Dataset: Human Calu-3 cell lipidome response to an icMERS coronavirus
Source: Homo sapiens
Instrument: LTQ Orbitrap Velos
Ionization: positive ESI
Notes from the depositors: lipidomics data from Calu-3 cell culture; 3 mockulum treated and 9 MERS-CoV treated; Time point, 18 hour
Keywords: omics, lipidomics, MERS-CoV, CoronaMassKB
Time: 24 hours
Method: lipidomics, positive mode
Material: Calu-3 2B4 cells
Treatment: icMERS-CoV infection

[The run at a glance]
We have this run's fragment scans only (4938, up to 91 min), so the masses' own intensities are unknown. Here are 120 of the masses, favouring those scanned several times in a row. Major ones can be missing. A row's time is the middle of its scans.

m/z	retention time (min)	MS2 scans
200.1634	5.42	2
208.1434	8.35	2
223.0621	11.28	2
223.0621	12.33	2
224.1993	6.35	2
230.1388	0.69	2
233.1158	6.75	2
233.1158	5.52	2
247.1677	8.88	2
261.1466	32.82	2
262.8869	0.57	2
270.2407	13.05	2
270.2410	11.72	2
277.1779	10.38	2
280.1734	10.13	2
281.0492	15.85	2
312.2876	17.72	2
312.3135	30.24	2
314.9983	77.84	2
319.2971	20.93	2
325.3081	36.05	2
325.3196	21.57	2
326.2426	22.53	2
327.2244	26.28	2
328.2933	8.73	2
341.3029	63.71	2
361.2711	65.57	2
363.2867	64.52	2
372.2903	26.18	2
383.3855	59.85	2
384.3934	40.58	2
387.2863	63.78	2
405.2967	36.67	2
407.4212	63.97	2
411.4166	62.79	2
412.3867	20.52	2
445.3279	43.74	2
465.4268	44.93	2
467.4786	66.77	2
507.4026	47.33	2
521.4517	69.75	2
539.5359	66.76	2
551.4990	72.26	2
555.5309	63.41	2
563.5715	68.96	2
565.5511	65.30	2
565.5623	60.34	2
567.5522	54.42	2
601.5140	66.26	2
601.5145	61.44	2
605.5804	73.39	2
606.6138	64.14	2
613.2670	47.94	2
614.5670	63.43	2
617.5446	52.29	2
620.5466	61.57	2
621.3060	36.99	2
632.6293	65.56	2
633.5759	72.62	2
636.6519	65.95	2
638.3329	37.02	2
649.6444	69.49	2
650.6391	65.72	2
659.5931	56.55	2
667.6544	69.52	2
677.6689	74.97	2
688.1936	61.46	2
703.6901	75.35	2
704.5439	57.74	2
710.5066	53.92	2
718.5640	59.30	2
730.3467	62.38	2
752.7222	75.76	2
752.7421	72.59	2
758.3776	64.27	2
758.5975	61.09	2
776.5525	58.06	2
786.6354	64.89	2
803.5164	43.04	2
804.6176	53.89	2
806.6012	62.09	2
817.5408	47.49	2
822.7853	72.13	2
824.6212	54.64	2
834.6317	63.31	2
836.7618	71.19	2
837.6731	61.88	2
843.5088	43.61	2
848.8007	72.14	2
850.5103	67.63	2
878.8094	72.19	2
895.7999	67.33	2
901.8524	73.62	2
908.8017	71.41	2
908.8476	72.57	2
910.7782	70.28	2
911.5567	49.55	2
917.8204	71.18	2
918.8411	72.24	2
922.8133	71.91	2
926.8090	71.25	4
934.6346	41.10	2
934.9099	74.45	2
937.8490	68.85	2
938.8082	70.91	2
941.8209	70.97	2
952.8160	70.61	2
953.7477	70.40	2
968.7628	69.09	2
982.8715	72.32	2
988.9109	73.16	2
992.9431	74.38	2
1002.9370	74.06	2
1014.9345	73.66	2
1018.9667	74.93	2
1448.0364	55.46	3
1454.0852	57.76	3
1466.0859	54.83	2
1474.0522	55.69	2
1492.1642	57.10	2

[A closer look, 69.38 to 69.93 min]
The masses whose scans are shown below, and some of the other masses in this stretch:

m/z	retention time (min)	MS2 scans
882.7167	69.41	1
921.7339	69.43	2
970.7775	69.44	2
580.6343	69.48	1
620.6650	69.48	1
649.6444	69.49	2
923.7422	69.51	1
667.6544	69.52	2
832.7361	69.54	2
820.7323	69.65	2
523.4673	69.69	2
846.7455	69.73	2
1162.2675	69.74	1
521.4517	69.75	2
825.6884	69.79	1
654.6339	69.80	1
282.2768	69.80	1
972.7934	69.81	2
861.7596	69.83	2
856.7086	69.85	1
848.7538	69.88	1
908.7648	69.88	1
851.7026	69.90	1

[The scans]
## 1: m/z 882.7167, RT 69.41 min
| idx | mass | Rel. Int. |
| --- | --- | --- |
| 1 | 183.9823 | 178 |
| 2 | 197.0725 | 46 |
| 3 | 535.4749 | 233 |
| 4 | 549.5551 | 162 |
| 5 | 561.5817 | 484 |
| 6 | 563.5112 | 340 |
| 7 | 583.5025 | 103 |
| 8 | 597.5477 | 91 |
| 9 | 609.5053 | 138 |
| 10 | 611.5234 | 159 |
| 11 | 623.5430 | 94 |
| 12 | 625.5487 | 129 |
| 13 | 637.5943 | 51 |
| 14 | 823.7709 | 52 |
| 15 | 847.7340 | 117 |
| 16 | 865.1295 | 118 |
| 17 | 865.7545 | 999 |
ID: Tentative composition C52H99NO7P+. The selected precursor is its M+2 isotope peak.

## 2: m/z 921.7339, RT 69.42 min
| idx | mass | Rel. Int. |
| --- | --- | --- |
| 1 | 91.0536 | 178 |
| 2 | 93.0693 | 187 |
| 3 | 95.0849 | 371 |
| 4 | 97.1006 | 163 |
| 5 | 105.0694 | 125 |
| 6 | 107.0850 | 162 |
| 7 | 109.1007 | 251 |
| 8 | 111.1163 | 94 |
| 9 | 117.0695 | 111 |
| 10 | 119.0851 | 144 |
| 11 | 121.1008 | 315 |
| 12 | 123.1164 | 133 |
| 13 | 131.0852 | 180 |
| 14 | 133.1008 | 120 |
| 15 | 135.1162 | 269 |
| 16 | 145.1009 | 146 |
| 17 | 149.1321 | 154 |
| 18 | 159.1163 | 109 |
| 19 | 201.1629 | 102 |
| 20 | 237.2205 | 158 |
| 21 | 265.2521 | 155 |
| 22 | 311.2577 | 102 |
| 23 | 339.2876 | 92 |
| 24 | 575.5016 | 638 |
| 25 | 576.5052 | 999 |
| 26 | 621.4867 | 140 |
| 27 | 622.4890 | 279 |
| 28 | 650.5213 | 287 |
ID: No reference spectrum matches. No formula scored well. Low-mass fragments fit 159.1163 C12H15+, 149.1321 C11H17+, 145.1009 C11H13+, 135.1162 C10H15+, 133.1008 C10H13+, 131.0852 C10H11+, 123.1164 C9H15+, 121.1008 C9H13+, 119.0851 C9H11+, 117.0695 C9H9+, 111.1163 C8H15+, 109.1007 C8H13+, 107.0850 C8H11+, 105.0694 C8H9+, 97.1006 C7H13+, 95.0849 C7H11+, 93.0693 C7H9+, 91.0536 C7H7+. Commonly read as 91.0536 (benzyl or tropylium), though other structures fit.

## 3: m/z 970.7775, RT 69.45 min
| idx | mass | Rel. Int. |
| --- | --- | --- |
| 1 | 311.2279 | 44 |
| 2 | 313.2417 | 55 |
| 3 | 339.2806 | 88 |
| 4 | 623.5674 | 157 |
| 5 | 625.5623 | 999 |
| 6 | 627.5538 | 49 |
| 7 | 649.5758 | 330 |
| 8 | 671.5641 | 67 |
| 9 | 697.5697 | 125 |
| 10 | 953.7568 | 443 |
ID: Tentative composition C63H104NO6+. Confidence 0.74.
Assigned peaks: 627.5538: C38H75O6+ | 649.5758: C41H77O5+ | 953.7568: C63H101O6+

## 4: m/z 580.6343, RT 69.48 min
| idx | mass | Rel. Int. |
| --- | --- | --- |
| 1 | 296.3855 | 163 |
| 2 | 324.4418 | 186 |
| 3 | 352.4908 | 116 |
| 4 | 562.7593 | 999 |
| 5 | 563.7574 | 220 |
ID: Likely inorganic or metal-containing ion. Confidence 0.80.

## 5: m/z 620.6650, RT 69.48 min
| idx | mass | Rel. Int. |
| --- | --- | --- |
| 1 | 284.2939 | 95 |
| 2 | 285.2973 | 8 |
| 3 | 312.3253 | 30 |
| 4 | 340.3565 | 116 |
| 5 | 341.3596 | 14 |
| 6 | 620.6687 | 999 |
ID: Tentative composition C42H86NO+. Confidence 0.67.
Assigned peaks: 284.2939: C18H38NO+ | 312.3253: C20H42NO+ | 340.3565: C22H46NO+ | 620.6687: C42H86NO+ precursor

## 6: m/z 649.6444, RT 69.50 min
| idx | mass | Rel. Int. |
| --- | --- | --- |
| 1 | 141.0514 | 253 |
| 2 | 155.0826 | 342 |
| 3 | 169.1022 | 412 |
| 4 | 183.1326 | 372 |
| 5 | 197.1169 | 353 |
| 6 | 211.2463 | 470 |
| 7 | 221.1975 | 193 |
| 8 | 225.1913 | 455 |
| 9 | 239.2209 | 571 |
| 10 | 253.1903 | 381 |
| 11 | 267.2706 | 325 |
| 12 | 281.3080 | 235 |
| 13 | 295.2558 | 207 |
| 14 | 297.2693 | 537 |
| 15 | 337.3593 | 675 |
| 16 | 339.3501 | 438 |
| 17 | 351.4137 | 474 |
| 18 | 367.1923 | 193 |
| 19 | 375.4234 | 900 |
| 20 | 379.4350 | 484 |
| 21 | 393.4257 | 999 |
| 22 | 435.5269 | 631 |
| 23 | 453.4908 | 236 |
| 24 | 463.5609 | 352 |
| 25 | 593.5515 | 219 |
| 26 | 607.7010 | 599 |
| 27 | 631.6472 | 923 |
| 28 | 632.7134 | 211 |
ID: Tentative composition C43H85O3+. This ion alone may not settle the call. Much of the strong signal is not assigned to this ion.

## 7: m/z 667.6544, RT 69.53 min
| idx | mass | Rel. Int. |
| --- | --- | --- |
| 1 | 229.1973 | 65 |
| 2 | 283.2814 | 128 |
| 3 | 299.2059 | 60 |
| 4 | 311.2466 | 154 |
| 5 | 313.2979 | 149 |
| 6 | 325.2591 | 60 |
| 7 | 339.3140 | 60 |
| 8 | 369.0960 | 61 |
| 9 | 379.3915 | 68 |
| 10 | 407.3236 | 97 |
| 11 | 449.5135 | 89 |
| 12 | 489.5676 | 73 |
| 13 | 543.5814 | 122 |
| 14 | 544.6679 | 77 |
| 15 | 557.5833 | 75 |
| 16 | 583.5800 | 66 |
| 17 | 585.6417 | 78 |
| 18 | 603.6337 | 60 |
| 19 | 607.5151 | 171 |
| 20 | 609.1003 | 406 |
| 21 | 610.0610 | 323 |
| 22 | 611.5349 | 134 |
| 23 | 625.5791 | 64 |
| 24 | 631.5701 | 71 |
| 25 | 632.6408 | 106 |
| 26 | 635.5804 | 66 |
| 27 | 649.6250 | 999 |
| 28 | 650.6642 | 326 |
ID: Tentative composition C43H87O4+. A better scan would help confirm this.

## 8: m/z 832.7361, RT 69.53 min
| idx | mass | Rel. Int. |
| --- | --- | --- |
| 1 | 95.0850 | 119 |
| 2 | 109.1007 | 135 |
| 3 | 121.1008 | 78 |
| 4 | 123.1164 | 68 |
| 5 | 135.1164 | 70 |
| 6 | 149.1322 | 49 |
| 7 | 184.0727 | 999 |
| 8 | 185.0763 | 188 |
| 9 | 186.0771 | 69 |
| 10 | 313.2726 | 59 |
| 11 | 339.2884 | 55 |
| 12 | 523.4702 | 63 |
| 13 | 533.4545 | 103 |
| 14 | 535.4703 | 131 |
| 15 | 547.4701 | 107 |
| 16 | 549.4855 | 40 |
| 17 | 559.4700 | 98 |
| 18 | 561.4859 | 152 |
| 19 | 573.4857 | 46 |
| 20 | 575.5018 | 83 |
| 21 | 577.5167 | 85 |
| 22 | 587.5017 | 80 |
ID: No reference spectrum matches. No formula scored well. Low-mass fragments fit 135.1164 C10H15+, 123.1164 C9H15+, 121.1008 C9H13+, 109.1007 C8H13+, 95.0850 C7H11+.

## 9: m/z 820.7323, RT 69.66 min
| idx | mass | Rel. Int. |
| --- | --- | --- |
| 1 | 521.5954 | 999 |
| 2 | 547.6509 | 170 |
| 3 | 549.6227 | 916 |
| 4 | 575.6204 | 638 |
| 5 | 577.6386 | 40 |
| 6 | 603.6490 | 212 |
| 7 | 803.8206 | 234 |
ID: Tentative composition C51H98NO6+. A better scan would help confirm this.

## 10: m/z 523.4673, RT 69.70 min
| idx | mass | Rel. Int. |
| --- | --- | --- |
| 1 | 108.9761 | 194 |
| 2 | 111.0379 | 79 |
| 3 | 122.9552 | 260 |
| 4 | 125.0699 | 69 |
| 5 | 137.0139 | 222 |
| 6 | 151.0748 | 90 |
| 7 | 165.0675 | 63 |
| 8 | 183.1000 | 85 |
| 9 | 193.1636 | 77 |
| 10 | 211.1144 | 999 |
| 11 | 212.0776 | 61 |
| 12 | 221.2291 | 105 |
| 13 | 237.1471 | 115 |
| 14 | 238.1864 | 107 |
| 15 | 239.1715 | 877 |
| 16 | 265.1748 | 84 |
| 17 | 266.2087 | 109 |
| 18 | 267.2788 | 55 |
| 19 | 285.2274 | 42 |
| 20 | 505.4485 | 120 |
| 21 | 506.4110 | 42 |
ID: The ion is C33H63O4+. A better scan would help confirm this.

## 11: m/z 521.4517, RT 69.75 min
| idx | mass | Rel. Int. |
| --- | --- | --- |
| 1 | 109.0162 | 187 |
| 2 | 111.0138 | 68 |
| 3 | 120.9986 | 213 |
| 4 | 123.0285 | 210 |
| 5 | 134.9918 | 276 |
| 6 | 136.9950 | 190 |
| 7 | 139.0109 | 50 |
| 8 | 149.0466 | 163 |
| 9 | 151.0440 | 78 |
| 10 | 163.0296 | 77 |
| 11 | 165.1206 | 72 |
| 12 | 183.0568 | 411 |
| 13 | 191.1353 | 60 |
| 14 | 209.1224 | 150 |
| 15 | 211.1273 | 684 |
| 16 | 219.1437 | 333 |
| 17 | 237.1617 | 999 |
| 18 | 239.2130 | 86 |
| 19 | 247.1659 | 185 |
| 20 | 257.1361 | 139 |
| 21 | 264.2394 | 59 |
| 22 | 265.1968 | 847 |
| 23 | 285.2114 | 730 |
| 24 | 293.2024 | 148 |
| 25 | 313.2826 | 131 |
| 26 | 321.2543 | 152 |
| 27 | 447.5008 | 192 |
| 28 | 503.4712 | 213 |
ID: The ion is C33H61O4+. A better scan would help confirm this.

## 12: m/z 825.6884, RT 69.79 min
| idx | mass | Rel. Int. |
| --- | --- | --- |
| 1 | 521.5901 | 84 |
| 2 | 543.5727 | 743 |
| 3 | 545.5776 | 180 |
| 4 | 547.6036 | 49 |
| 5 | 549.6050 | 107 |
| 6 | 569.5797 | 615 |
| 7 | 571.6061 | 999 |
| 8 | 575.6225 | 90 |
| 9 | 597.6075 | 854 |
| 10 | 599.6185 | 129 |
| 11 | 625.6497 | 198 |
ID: Tentative composition C51H94NaO6+. A better scan would help confirm this.

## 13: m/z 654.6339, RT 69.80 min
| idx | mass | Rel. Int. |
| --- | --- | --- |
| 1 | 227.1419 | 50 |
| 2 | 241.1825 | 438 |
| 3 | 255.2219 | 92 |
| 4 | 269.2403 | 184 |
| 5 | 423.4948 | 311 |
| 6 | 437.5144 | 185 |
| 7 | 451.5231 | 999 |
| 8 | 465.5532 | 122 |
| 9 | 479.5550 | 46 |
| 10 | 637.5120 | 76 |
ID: Tentative composition C41H84NO4+. A better scan would help confirm this.

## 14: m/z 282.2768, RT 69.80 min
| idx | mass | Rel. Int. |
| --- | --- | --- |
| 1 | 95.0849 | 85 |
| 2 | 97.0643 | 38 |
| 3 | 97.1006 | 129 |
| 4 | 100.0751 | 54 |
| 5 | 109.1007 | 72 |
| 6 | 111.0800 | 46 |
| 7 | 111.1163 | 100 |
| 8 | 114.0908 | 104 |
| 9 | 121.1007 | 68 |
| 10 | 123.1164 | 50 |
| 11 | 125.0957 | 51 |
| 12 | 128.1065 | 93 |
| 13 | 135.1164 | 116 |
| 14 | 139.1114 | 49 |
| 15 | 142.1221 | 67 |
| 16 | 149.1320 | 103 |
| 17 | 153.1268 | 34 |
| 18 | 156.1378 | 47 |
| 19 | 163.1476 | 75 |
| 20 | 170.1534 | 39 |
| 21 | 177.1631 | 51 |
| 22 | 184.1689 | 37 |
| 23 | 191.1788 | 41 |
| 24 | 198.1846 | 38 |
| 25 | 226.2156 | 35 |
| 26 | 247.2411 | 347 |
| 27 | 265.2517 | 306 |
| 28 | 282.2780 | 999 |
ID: A weak lead: FA 18:1 amide, C18H35NO, [M+H]+. Confidence 0.61.
Assigned peaks: 95.0849: C7H11+ | 97.0643: C6H9O+ | 97.1006: C7H13+ | 100.0751: C5H10NO+ | 109.1007: C8H13+ | 111.0800: C7H11O+ | 111.1163: C8H15+ | 114.0908: C6H12NO+ | 121.1007: C9H13+ | 123.1164: C9H15+ | 125.0957: C8H13O+ | 128.1065: C7H14NO+ | 135.1164: C10H15+ | 139.1114: C9H15O+ | 142.1221: C8H16NO+ | 149.1320: C11H17+ | 153.1268: C10H17O+ | 156.1378: C9H18NO+ | 170.1534: C10H20NO+ | 184.1689: C11H22NO+ | 198.1846: C12H24NO+ | 226.2156: C14H28NO+ | 247.2411: C18H31+ | 265.2517: C18H33O+ | 282.2780: C18H36NO+ precursor

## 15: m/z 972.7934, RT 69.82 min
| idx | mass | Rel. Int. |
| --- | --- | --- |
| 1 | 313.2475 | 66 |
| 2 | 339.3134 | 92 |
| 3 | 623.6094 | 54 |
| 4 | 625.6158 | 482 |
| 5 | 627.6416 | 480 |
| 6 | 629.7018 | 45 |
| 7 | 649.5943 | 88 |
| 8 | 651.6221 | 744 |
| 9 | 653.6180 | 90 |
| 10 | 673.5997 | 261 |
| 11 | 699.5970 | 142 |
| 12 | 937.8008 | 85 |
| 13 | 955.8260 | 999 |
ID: Tentative composition C63H106NO6+.

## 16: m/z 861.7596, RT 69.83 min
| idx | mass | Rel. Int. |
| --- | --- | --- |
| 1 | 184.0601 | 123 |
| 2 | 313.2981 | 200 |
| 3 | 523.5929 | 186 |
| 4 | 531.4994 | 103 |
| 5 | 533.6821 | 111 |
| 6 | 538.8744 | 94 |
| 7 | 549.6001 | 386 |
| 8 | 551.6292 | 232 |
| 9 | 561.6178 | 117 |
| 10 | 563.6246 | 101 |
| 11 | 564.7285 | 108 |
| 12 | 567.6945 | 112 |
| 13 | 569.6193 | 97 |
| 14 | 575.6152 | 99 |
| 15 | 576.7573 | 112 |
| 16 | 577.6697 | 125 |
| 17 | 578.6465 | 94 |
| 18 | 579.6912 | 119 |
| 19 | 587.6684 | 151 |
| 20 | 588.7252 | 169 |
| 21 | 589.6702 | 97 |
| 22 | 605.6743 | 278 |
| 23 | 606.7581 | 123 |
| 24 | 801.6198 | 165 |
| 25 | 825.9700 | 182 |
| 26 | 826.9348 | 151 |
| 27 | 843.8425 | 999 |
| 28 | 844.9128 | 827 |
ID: Tentative composition C53H101N2O6+. This ion alone may not settle the call.

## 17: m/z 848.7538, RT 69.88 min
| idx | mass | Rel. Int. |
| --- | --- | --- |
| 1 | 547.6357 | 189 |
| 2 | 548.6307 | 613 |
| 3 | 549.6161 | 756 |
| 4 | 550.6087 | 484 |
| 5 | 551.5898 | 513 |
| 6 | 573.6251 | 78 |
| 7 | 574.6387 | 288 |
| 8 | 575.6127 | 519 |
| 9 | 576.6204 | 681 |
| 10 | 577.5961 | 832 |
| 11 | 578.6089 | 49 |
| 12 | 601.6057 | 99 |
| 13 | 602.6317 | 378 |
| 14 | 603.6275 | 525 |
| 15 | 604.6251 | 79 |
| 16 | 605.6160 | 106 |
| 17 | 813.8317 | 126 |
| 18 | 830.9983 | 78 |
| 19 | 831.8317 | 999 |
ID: The ion is C53H100NO6+. The selected precursor is its M+2 isotope peak.

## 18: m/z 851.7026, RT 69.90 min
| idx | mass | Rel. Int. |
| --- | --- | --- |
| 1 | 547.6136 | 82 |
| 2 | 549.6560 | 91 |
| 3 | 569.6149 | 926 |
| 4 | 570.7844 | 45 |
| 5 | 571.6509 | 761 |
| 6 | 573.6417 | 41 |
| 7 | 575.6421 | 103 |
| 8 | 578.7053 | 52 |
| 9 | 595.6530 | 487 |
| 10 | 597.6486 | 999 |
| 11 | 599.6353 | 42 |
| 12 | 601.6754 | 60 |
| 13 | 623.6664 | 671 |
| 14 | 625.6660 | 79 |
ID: The ion is C53H96NaO6+. A better scan would help confirm this.

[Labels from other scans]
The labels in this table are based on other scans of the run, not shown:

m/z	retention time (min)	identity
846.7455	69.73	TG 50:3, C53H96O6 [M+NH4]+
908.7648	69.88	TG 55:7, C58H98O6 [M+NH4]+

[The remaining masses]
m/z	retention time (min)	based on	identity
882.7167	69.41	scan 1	perhaps an isotope peak of C52H99NO7P+
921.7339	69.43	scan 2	unlabelled
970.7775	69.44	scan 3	tentatively C63H104NO6+
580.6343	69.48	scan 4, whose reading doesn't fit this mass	unlabelled
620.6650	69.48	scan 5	tentatively C42H86NO+
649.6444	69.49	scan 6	tentatively C43H85O3+ (the spectrum may be mixed)
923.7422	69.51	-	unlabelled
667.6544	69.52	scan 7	tentatively C43H87O4+
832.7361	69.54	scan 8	unlabelled
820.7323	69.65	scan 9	tentatively C51H98NO6+
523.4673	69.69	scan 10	probably C33H63O4+
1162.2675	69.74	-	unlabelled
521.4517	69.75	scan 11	probably C33H61O4+
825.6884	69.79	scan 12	tentatively C51H94NaO6+
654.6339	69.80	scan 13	tentatively C41H84NO4+
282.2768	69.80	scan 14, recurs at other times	tentatively FA 18:1 amide, C18H35NO [M+H]+, usually a lab contaminant (perhaps background, or a peak's tail)
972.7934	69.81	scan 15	tentatively C63H106NO6+
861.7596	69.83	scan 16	tentatively C53H101N2O6+
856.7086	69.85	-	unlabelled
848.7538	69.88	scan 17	perhaps an isotope peak of C53H100NO6+
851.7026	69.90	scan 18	probably C53H96NaO6+